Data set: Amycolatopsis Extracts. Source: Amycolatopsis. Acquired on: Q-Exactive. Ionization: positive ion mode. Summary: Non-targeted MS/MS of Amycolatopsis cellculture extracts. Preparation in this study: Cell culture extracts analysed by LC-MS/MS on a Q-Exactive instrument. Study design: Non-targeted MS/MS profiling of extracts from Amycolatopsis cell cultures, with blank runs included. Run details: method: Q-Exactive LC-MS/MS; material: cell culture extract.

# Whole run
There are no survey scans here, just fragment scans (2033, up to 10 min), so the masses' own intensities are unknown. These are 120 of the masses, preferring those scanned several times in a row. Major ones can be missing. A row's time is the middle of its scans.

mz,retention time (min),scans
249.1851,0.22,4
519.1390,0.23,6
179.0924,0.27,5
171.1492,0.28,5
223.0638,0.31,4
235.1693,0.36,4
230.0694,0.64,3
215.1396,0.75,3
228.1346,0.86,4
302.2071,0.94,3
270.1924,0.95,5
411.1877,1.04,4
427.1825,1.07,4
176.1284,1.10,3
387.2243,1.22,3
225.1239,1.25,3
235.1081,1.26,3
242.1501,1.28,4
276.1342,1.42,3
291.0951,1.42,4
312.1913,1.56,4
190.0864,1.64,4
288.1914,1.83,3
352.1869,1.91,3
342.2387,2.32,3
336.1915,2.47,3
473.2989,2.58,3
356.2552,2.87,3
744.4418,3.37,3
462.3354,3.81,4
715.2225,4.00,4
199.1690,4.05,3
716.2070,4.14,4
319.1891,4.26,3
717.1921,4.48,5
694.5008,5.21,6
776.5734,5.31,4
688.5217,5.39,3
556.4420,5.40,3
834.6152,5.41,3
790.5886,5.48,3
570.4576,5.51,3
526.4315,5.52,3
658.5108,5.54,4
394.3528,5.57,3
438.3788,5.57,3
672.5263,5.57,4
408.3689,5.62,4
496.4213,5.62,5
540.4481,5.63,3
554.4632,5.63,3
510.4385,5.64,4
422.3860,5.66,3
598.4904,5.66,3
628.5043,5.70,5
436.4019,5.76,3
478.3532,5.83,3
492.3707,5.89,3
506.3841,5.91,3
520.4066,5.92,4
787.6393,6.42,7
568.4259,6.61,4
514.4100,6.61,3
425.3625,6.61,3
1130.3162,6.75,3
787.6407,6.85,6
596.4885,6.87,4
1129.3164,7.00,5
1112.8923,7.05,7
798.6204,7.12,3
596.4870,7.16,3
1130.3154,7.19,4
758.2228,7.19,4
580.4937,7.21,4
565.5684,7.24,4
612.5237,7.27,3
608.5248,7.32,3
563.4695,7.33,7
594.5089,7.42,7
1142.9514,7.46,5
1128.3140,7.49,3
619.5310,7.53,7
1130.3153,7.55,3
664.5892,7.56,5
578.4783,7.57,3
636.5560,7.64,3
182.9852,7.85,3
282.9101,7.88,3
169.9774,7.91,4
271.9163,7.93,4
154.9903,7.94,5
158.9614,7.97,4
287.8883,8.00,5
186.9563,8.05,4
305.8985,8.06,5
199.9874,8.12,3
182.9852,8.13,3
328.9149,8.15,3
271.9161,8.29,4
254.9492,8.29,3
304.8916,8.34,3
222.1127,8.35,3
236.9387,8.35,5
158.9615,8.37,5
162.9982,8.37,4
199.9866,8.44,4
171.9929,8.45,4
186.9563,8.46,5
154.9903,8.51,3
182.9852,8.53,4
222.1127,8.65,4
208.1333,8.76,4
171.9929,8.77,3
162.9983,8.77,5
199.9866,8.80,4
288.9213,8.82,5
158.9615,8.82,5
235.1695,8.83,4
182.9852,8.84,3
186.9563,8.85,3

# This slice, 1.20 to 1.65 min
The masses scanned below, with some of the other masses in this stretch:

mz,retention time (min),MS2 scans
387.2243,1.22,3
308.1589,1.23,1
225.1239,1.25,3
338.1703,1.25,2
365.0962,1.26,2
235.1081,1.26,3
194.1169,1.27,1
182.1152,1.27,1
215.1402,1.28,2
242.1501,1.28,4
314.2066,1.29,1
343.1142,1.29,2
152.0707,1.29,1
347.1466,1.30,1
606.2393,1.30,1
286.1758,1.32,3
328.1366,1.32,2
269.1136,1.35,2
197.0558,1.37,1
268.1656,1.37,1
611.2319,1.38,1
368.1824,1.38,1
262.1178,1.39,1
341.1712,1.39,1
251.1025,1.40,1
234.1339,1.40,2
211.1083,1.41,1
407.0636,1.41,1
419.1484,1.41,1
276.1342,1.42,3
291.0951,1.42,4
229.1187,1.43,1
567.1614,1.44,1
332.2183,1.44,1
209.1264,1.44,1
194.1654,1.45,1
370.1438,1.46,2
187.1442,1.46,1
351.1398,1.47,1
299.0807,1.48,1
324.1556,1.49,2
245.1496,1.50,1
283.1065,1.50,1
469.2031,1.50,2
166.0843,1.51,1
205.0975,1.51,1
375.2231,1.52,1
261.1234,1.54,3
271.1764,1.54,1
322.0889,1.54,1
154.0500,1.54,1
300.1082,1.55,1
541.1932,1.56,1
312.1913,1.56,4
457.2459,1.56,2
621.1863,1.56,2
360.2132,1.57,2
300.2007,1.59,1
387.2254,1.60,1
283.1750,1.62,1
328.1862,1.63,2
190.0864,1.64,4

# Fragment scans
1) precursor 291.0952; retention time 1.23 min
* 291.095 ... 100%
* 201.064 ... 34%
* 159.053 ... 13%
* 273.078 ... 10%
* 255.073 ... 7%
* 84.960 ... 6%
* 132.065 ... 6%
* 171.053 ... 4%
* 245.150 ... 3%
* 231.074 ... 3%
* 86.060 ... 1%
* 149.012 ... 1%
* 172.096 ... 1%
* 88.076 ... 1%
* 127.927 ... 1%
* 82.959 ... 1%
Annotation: Ion C12H16N2NaO5+, likely [M+Na]+ of C12H16N2O5; structure open.
Peak formulas, by exact mass: 132.065 C5H10NO3+ | 159.053 C7H8N2NaO+ | 171.053 C8H8N2NaO+ | 201.064 C9H10N2NaO2+ | 231.074 C10H12N2NaO3+ | 291.095 C12H16N2NaO5+ precursor

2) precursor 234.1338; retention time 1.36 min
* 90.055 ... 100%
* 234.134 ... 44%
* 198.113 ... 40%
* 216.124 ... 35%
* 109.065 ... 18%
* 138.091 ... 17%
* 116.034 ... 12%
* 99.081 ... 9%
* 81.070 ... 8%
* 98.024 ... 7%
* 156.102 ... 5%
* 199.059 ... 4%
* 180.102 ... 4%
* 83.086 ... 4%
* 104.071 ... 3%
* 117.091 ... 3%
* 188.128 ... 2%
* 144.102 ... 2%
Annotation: Ion C10H20NO5+, likely [M+H]+ of C10H19NO5; structure open.
Peak formulas, by exact mass: 81.070 C6H9+ | 90.055 C3H8NO2+ | 98.024 C4H4NO2+ | 99.081 C6H11O+ | 109.065 C7H9O+ | 116.034 C4H6NO3+ | 138.091 C8H12NO+ | 156.102 C8H14NO2+ | 198.113 C10H16NO3+ | 216.124 C10H18NO4+ | 234.134 C10H20NO5+ precursor
Ranked candidates for C10H19NO5 [M+H]+: CC(O)C(C)(C)C(O)C(=O)NCCC(=O)O (0.20) | CCC(C)(CO)C(O)C(=O)NCCC(=O)O (in silico) (0.10) | CC(C)(CCO)C(O)C(=O)NCCC(=O)O (0.03) | something else (0.67)

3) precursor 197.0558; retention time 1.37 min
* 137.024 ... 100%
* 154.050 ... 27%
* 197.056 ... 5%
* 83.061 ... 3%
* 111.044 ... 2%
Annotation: Composition C8H9N2O4+; not identified further.
Peak formulas, by exact mass: 137.024 C7H5O3+ | 154.050 C7H8NO3+ | 197.056 C8H9N2O4+ precursor

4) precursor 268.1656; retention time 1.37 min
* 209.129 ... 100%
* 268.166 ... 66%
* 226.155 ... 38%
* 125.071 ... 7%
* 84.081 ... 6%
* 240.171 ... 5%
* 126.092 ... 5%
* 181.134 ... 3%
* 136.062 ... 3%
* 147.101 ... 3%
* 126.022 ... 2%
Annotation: Ion C13H22N3O3+, likely [M+H]+ of C13H21N3O3; structure open. Class: Carboxylic acids and derivatives.
Peak formulas, by exact mass: 84.081 C5H10N+ | 125.071 C6H9N2O+ | 126.092 C7H12NO+ | 209.129 C11H17N2O2+ | 226.155 C11H20N3O2+ | 240.171 C12H22N3O2+ | 268.166 C13H22N3O3+ precursor
Ranked candidates for C13H21N3O3 [M+H]+: CC(=O)NCCCCC1NC(=O)C2CCCN2C1=O (in silico) (0.21) | something else (0.79)

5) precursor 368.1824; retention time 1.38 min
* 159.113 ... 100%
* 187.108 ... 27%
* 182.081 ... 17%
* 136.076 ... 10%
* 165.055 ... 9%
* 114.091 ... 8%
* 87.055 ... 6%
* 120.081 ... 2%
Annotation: [M+H]+ of C17H25N3O6; a weak lead is Ser-Val-Tyr, CC(C)C(NC(=O)C(N)CO)C(=O)NC(Cc1ccc(O)cc1)C(=O)O or something close to it.
Peak formulas, by exact mass: 87.055 C3H7N2O+ | 114.091 C6H12NO+ | 136.076 C8H10NO+ | 159.113 C7H15N2O2+ | 165.055 C9H9O3+ | 182.081 C9H12NO3+ | 187.108 C8H15N2O3+
Ranked candidates for C17H25N3O6 [M+H]+: Ser-Val-Tyr, CC(C)C(NC(=O)C(N)CO)C(=O)NC(Cc1ccc(O)cc1)C(=O)O (0.32) | Val-Ser-Tyr, CC(C)C(N)C(=O)NC(CO)C(=O)NC(Cc1ccc(O)cc1)C(=O)O (0.09) | something else (0.59)

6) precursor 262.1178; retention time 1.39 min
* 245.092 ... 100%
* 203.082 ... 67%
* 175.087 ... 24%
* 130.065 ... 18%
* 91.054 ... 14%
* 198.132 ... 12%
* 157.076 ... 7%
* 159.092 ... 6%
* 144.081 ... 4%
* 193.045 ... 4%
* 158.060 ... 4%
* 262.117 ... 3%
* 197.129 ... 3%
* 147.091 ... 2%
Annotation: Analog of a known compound (O=C(O)CNCc1c[nH]c2ccccc12); mass difference +57.0215, +C2H3NO. So [M+H]+ of C13H15N3O3. The formula is firmer than the structure.
Peak formulas, by exact mass: 130.065 C9H8N+ | 144.081 C10H10N+ | 159.092 C10H11N2+ | 175.087 C10H11N2O+ | 203.082 C11H11N2O2+ | 245.092 C13H13N2O3+ | 262.117 C13H16N3O3+ precursor

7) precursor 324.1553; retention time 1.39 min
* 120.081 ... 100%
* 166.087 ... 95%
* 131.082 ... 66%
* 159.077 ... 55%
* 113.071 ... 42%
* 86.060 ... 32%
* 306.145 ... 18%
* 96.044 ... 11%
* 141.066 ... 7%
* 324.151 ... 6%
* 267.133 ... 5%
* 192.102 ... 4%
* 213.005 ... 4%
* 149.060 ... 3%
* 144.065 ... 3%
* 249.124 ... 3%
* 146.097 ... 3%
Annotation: [M+H]+ of C15H21N3O5; a weak lead is Gly-Thr-Phe, CC(O)C(NC(=O)CN)C(=O)NC(Cc1ccccc1)C(=O)O or something close to it.
Peak formulas, by exact mass: 86.060 C4H8NO+ | 96.044 C5H6NO+ | 113.071 C5H9N2O+ | 120.081 C8H10N+ | 131.082 C5H11N2O2+ | 141.066 C6H9N2O2+ | 159.077 C6H11N2O3+ | 166.087 C9H12NO2+ | 267.133 C13H19N2O4+ | 306.145 C15H20N3O4+

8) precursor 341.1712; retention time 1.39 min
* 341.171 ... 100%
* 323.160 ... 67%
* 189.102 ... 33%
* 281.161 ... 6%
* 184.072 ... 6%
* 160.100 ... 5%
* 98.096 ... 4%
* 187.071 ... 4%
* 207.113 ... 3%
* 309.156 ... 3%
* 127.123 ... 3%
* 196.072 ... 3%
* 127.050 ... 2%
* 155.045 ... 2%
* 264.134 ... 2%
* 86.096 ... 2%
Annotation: Best ion formula, uncertain: C16H25N2O6+.
Peak formulas, by exact mass: 98.096 C6H12N+ | 187.071 C7H11N2O4+ | 189.102 C11H13N2O+ | 207.113 C11H15N2O2+ | 323.160 C16H23N2O5+ | 341.171 C16H25N2O6+ precursor

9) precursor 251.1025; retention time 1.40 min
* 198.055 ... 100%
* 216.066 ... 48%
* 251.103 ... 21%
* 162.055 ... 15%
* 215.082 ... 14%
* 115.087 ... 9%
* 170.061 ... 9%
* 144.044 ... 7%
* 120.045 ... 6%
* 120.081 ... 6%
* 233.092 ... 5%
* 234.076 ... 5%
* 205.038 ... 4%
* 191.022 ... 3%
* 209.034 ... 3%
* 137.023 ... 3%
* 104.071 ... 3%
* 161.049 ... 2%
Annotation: Composition C12H15N2O4+; not identified further.
Peak formulas, by exact mass: 115.087 C5H11N2O+ | 120.045 C7H6NO+ | 120.081 C8H10N+ | 144.044 C9H6NO+ | 162.055 C9H8NO2+ | 170.061 C11H8NO+ | 198.055 C12H8NO2+ | 215.082 C12H11N2O2+ | 216.066 C12H10NO3+ | 233.092 C12H13N2O3+ | 234.076 C12H12NO4+ | 251.103 C12H15N2O4+ precursor

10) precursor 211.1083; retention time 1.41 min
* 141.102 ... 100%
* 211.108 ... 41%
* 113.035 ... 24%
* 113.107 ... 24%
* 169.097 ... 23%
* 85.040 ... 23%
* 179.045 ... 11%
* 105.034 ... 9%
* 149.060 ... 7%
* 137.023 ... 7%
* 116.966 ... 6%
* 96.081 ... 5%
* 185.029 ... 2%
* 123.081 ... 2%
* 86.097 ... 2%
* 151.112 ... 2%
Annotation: Composition C10H15N2O3+; not identified further.
Peak formulas, by exact mass: 85.040 C3H5N2O+ | 96.081 C6H10N+ | 105.034 C7H5O+ | 113.035 C4H5N2O2+ | 113.107 C6H13N2+ | 137.023 C7H5O3+ | 141.102 C7H13N2O+ | 149.060 C9H9O2+ | 169.097 C8H13N2O2+ | 211.108 C10H15N2O3+ precursor
Ranked candidates for C10H16N2O4 [M+H-H2O]+: CC(C)CC1NC(=O)C(CC(=O)O)NC1=O (0.29) | something else (0.71)

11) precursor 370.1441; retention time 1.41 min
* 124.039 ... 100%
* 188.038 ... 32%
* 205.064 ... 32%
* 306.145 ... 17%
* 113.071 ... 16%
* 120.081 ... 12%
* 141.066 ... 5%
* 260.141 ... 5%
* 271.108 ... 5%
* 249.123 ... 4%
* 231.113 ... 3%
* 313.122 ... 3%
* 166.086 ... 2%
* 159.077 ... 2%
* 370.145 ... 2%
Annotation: Tentative formulas, best first: C16H24N3O5S+, score 0.15. Low-mass fragments fit 141.066 C6H9N2O2+, 124.039 C6H6NO2+, 120.081 C8H10N+, 113.071 C5H9N2O+.

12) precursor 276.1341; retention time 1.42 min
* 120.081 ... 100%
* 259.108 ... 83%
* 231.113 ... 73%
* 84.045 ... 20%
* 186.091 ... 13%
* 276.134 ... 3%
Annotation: Composition C14H18N3O3+; not identified further.
Peak formulas, by exact mass: 84.045 C4H6NO+ | 120.081 C8H10N+ | 186.091 C12H12NO+ | 231.113 C13H15N2O2+ | 259.108 C14H15N2O3+ | 276.134 C14H18N3O3+ precursor

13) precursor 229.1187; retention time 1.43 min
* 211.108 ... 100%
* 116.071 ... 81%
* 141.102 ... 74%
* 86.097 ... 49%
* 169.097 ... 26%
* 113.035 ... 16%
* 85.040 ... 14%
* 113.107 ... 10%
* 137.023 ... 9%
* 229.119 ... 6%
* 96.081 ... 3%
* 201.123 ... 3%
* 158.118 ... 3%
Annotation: Composition C10H17N2O4+; not identified further.
Peak formulas, by exact mass: 85.040 C3H5N2O+ | 86.097 C5H12N+ | 113.035 C4H5N2O2+ | 113.107 C6H13N2+ | 116.071 C5H10NO2+ | 137.023 C7H5O3+ | 141.102 C7H13N2O+ | 169.097 C8H13N2O2+ | 211.108 C10H15N2O3+ | 229.119 C10H17N2O4+ precursor

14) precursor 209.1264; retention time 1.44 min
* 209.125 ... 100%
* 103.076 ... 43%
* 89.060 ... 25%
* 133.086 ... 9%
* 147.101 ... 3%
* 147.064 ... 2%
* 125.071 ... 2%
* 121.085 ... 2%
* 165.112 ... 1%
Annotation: Composition C9H18N2NaO2+; not identified further. Another ion of the same compound would help confirm this.
Peak formulas, by exact mass: 103.076 C5H11O2+ | 209.125 C9H18N2NaO2+ precursor

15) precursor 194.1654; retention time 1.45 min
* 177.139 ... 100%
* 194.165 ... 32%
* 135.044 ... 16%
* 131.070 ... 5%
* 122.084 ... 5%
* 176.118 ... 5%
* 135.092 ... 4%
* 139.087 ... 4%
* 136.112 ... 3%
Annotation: Ion C11H20N3+, likely [M+H]+ of C11H19N3; structure open.
Peak formulas, by exact mass: 135.092 C8H11N2+ | 177.139 C11H17N2+ | 194.165 C11H20N3+ precursor

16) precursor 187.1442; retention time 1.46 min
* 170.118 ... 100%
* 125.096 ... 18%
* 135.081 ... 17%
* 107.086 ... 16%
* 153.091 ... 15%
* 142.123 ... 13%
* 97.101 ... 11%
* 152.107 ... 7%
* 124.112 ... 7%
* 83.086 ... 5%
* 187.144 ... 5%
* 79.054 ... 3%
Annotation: Composition C9H19N2O2+; not identified further.
Peak formulas, by exact mass: 83.086 C6H11+ | 97.101 C7H13+ | 107.086 C8H11+ | 124.112 C8H14N+ | 125.096 C8H13O+ | 142.123 C8H16NO+ | 152.107 C9H14NO+ | 170.118 C9H16NO2+ | 187.144 C9H19N2O2+ precursor
Ranked candidates for C9H18N2O2 [M+H]+: nonanediamide, NC(=O)CCCCCCCC(N)=O (0.37) | something else (0.63)

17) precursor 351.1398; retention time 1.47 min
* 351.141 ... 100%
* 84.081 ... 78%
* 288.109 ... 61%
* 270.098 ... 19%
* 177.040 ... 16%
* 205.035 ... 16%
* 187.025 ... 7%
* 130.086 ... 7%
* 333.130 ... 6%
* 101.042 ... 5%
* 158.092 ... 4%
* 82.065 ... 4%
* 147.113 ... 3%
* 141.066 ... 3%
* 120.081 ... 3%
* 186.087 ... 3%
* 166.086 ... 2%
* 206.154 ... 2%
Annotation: Ion C14H27N2O4S2+, likely [M+H]+ of C14H26N2O4S2; structure open.
Peak formulas, by exact mass: 82.065 C5H8N+ | 84.081 C5H10N+ | 101.042 C5H9S+ | 130.086 C6H12NO2+ | 147.113 C6H15N2O2+ | 177.040 C7H13OS2+ | 187.025 C8H11OS2+ | 205.035 C8H13O2S2+ | 270.098 C13H20NOS2+ | 288.109 C13H22NO2S2+ | 333.130 C14H25N2O3S2+ | 351.141 C14H27N2O4S2+ precursor

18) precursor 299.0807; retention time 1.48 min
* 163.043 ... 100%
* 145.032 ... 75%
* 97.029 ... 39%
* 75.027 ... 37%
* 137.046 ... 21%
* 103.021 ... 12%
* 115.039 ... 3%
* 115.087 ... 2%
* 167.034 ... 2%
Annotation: [M+H]+, C11H14N4O4S, CSCC1OC(n2cnc3c(=O)nc[nH]c32)C(O)C1O, 5'-Methylthioinosine [level 2].
Peak formulas, by exact mass: 75.027 C3H7S+ | 97.029 C5H5O2+ | 103.021 C4H7OS+ | 115.039 C5H7O3+ | 137.046 C5H5N4O+ | 145.032 C6H9O2S+ | 163.043 C6H11O3S+

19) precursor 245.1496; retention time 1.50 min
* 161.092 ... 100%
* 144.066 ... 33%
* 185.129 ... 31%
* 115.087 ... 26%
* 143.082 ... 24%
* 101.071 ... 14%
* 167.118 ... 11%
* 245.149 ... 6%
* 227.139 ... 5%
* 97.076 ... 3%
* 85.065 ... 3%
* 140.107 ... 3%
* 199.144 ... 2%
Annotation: Ion C11H21N2O4+, likely [M+H]+ of C11H20N2O4; structure open.
Peak formulas, by exact mass: 101.071 C4H9N2O+ | 115.087 C5H11N2O+ | 143.082 C6H11N2O2+ | 144.066 C6H10NO3+ | 161.092 C6H13N2O3+ | 167.118 C9H15N2O+ | 185.129 C9H17N2O2+ | 227.139 C11H19N2O3+ | 245.149 C11H21N2O4+ precursor
Ranked candidates for C11H20N2O4 [M+H]+: CCCCC(=O)NC(CCNC(C)=O)C(=O)O (in silico) (0.11) | CC(=O)NCCC(NC(=O)CC(C)C)C(=O)O (in silico) (0.04) | CCCCC(=O)NC(CCCC(N)=O)C(=O)O (in silico) (0.03) | something else (0.82)

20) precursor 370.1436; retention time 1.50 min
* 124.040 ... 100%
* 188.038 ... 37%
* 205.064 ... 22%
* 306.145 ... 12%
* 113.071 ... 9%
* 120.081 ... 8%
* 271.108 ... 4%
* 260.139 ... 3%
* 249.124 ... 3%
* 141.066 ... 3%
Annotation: Tentative formulas, best first: C16H24N3O5S+, score 0.34. Low-mass fragments fit 124.040 C6H6NO2+, 120.081 C8H10N+, 113.071 C5H9N2O+.

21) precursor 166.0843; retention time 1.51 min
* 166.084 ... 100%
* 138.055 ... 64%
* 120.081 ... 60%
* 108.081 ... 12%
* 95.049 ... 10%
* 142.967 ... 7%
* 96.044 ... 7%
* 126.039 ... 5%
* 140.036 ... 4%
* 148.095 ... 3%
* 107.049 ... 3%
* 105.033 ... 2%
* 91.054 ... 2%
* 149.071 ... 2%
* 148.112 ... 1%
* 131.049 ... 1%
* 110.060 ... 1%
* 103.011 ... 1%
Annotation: Composition C7H13NNaO2+; not identified further. Possibly formed in the source.

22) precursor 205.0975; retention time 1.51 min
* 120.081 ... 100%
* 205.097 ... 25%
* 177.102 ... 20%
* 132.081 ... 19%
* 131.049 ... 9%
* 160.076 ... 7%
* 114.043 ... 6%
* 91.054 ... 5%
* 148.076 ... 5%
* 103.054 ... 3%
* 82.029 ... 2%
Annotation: Composition C11H13N2O2+; not identified further.
Peak formulas, by exact mass: 91.054 C7H7+ | 120.081 C8H10N+ | 131.049 C9H7O+ | 132.081 C9H10N+ | 148.076 C9H10NO+ | 160.076 C10H10NO+ | 177.102 C10H13N2O+ | 205.097 C11H13N2O2+ precursor

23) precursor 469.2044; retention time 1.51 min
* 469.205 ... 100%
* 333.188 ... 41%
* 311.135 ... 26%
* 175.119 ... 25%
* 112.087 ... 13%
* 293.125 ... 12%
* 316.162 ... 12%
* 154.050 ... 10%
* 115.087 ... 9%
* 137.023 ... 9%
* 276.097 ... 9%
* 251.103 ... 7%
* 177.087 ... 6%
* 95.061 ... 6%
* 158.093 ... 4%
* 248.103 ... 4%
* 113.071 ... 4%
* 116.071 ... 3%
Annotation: Ion C19H29N6O8+, likely [M+H]+ of C19H28N6O8; structure open. Class: Carboxylic acids and derivatives.
Peak formulas, by exact mass: 95.061 C5H7N2+ | 112.087 C5H10N3+ | 113.071 C5H9N2O+ | 115.087 C5H11N2O+ | 116.071 C5H10NO2+ | 137.023 C7H5O3+ | 154.050 C7H8NO3+ | 158.093 C6H12N3O2+ | 175.119 C6H15N4O2+ | 177.087 C6H13N2O4+ | 248.103 C12H14N3O3+ | 311.135 C13H19N4O5+ | 316.162 C12H22N5O5+ | 333.188 C12H25N6O5+ | 469.205 C19H29N6O8+ precursor
Ranked candidates for C19H28N6O8 [M+H]+: N=C(N)NCCCC(NC(=O)c1cccc(O)c1O)C(=O)NC(CCCN(O)C=O)C(=O)O (in silico) (0.16) | something else (0.84)

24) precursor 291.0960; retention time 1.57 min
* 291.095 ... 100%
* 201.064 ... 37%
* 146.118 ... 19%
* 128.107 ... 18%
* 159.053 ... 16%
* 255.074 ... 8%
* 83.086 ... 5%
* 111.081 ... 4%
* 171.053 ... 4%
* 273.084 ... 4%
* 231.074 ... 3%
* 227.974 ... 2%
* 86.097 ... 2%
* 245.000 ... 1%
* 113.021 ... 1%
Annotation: Ion C12H16N2NaO5+, likely [M+Na]+ of C12H16N2O5; structure open.
Peak formulas, by exact mass: 83.086 C6H11+ | 86.097 C5H12N+ | 111.081 C7H11O+ | 128.107 C7H14NO+ | 159.053 C7H8N2NaO+ | 171.053 C8H8N2NaO+ | 201.064 C9H10N2NaO2+ | 231.074 C10H12N2NaO3+ | 273.084 C12H14N2NaO4+ | 291.095 C12H16N2NaO5+ precursor

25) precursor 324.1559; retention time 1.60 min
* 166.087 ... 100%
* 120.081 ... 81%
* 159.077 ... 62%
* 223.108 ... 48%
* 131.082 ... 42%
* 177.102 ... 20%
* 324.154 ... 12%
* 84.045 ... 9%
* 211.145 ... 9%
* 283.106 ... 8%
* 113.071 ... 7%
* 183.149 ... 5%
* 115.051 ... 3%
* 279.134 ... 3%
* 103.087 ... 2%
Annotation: [M+H]+ of C15H21N3O5; probably Thr-Gly-Phe, CC(O)C(N)C(=O)NCC(=O)NC(Cc1ccccc1)C(=O)O or a near isomer.
Peak formulas, by exact mass: 84.045 C4H6NO+ | 113.071 C5H9N2O+ | 120.081 C8H10N+ | 131.082 C5H11N2O2+ | 159.077 C6H11N2O3+ | 166.087 C9H12NO2+ | 177.102 C10H13N2O+ | 183.149 C10H19N2O+ | 211.145 C11H19N2O2+ | 223.108 C11H15N2O3+ | 324.154 C15H22N3O5+ precursor

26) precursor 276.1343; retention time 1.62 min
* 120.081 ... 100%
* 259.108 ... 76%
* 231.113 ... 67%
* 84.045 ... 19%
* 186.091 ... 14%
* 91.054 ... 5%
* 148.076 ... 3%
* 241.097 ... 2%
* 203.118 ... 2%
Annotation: Composition C14H18N3O3+; not identified further.
Peak formulas, by exact mass: 84.045 C4H6NO+ | 91.054 C7H7+ | 120.081 C8H10N+ | 186.091 C12H12NO+ | 231.113 C13H15N2O2+ | 259.108 C14H15N2O3+

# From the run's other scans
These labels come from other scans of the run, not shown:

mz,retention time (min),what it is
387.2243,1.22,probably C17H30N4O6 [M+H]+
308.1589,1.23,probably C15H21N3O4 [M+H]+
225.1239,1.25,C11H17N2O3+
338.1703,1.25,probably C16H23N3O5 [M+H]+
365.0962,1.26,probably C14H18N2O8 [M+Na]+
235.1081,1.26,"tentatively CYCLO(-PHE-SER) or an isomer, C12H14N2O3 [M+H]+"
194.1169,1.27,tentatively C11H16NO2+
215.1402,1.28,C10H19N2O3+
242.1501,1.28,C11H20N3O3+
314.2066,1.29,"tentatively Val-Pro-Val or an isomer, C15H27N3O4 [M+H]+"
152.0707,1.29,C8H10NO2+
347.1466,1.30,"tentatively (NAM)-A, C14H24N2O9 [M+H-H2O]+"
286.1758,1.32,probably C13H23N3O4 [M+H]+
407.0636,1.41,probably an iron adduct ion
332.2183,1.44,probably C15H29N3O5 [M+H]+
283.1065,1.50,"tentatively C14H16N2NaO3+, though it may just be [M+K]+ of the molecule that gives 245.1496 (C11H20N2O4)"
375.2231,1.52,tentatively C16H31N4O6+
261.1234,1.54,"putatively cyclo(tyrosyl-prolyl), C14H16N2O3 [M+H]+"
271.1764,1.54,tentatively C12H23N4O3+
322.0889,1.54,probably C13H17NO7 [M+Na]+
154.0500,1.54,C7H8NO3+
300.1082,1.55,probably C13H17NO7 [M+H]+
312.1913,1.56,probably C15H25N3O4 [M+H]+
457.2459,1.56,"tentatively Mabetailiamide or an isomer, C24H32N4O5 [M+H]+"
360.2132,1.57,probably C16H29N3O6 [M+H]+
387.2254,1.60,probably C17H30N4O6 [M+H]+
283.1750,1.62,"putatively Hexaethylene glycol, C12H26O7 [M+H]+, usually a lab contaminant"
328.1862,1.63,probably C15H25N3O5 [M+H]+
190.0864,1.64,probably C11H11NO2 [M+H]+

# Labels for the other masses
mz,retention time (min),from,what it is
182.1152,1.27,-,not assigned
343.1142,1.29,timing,probably [M+H]+ of the molecule that gives 365.0962 (C14H18N2O8)
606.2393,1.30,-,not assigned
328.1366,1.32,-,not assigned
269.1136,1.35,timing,probably [M+H]+ of the molecule that gives 291.0951 (C12H16N2O5)
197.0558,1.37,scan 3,C8H9N2O4+
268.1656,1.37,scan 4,probably C13H21N3O3 [M+H]+
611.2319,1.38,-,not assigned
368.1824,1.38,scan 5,"tentatively Ser-Val-Tyr or an isomer, C17H25N3O6 [M+H]+"
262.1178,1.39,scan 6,probably C13H15N3O3 [M+H]+
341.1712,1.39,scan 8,tentatively C16H25N2O6+
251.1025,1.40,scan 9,C12H15N2O4+
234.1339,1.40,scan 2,probably C10H19NO5 [M+H]+
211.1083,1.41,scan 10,C10H15N2O3+
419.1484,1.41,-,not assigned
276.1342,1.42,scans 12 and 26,C14H18N3O3+
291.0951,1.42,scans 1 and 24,probably C12H16N2O5 [M+Na]+
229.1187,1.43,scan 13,C10H17N2O4+
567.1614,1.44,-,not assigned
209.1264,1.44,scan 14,probably C9H18N2NaO2+
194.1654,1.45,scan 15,probably C11H19N3 [M+H]+
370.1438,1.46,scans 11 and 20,not assigned
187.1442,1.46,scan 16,C9H19N2O2+
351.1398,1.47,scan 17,probably C14H26N2O4S2 [M+H]+
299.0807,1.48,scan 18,"putatively 5'-Methylthioinosine, C11H14N4O4S [M+H]+"
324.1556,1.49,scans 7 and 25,"likely Thr-Gly-Phe or an isomer, C15H21N3O5 [M+H]+"
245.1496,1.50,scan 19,probably C11H20N2O4 [M+H]+
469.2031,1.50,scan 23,probably C19H28N6O8 [M+H]+
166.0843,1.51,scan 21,probably C7H13NNaO2+
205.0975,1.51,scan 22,C11H13N2O2+
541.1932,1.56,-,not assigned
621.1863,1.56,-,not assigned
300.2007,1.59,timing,"probably [M+NH4]+ of the molecule that gives 283.1750 (putatively Hexaethylene glycol), usually a lab contaminant"

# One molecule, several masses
- At 1.26 min, 2 masses probably come from one molecule, C14H18N2O8: 365.0962 [M+Na]+ and 343.1142 [M+H]+.
- At 1.42 min, 2 masses probably come from one molecule, C12H16N2O5: 291.0951 [M+Na]+ and 269.1136 [M+H]+.
- At 1.62 min, 2 masses probably come from one molecule, putatively Hexaethylene glycol (C12H26O7), usually a lab contaminant: 283.1750 [M+H]+ and 300.2007 [M+NH4]+.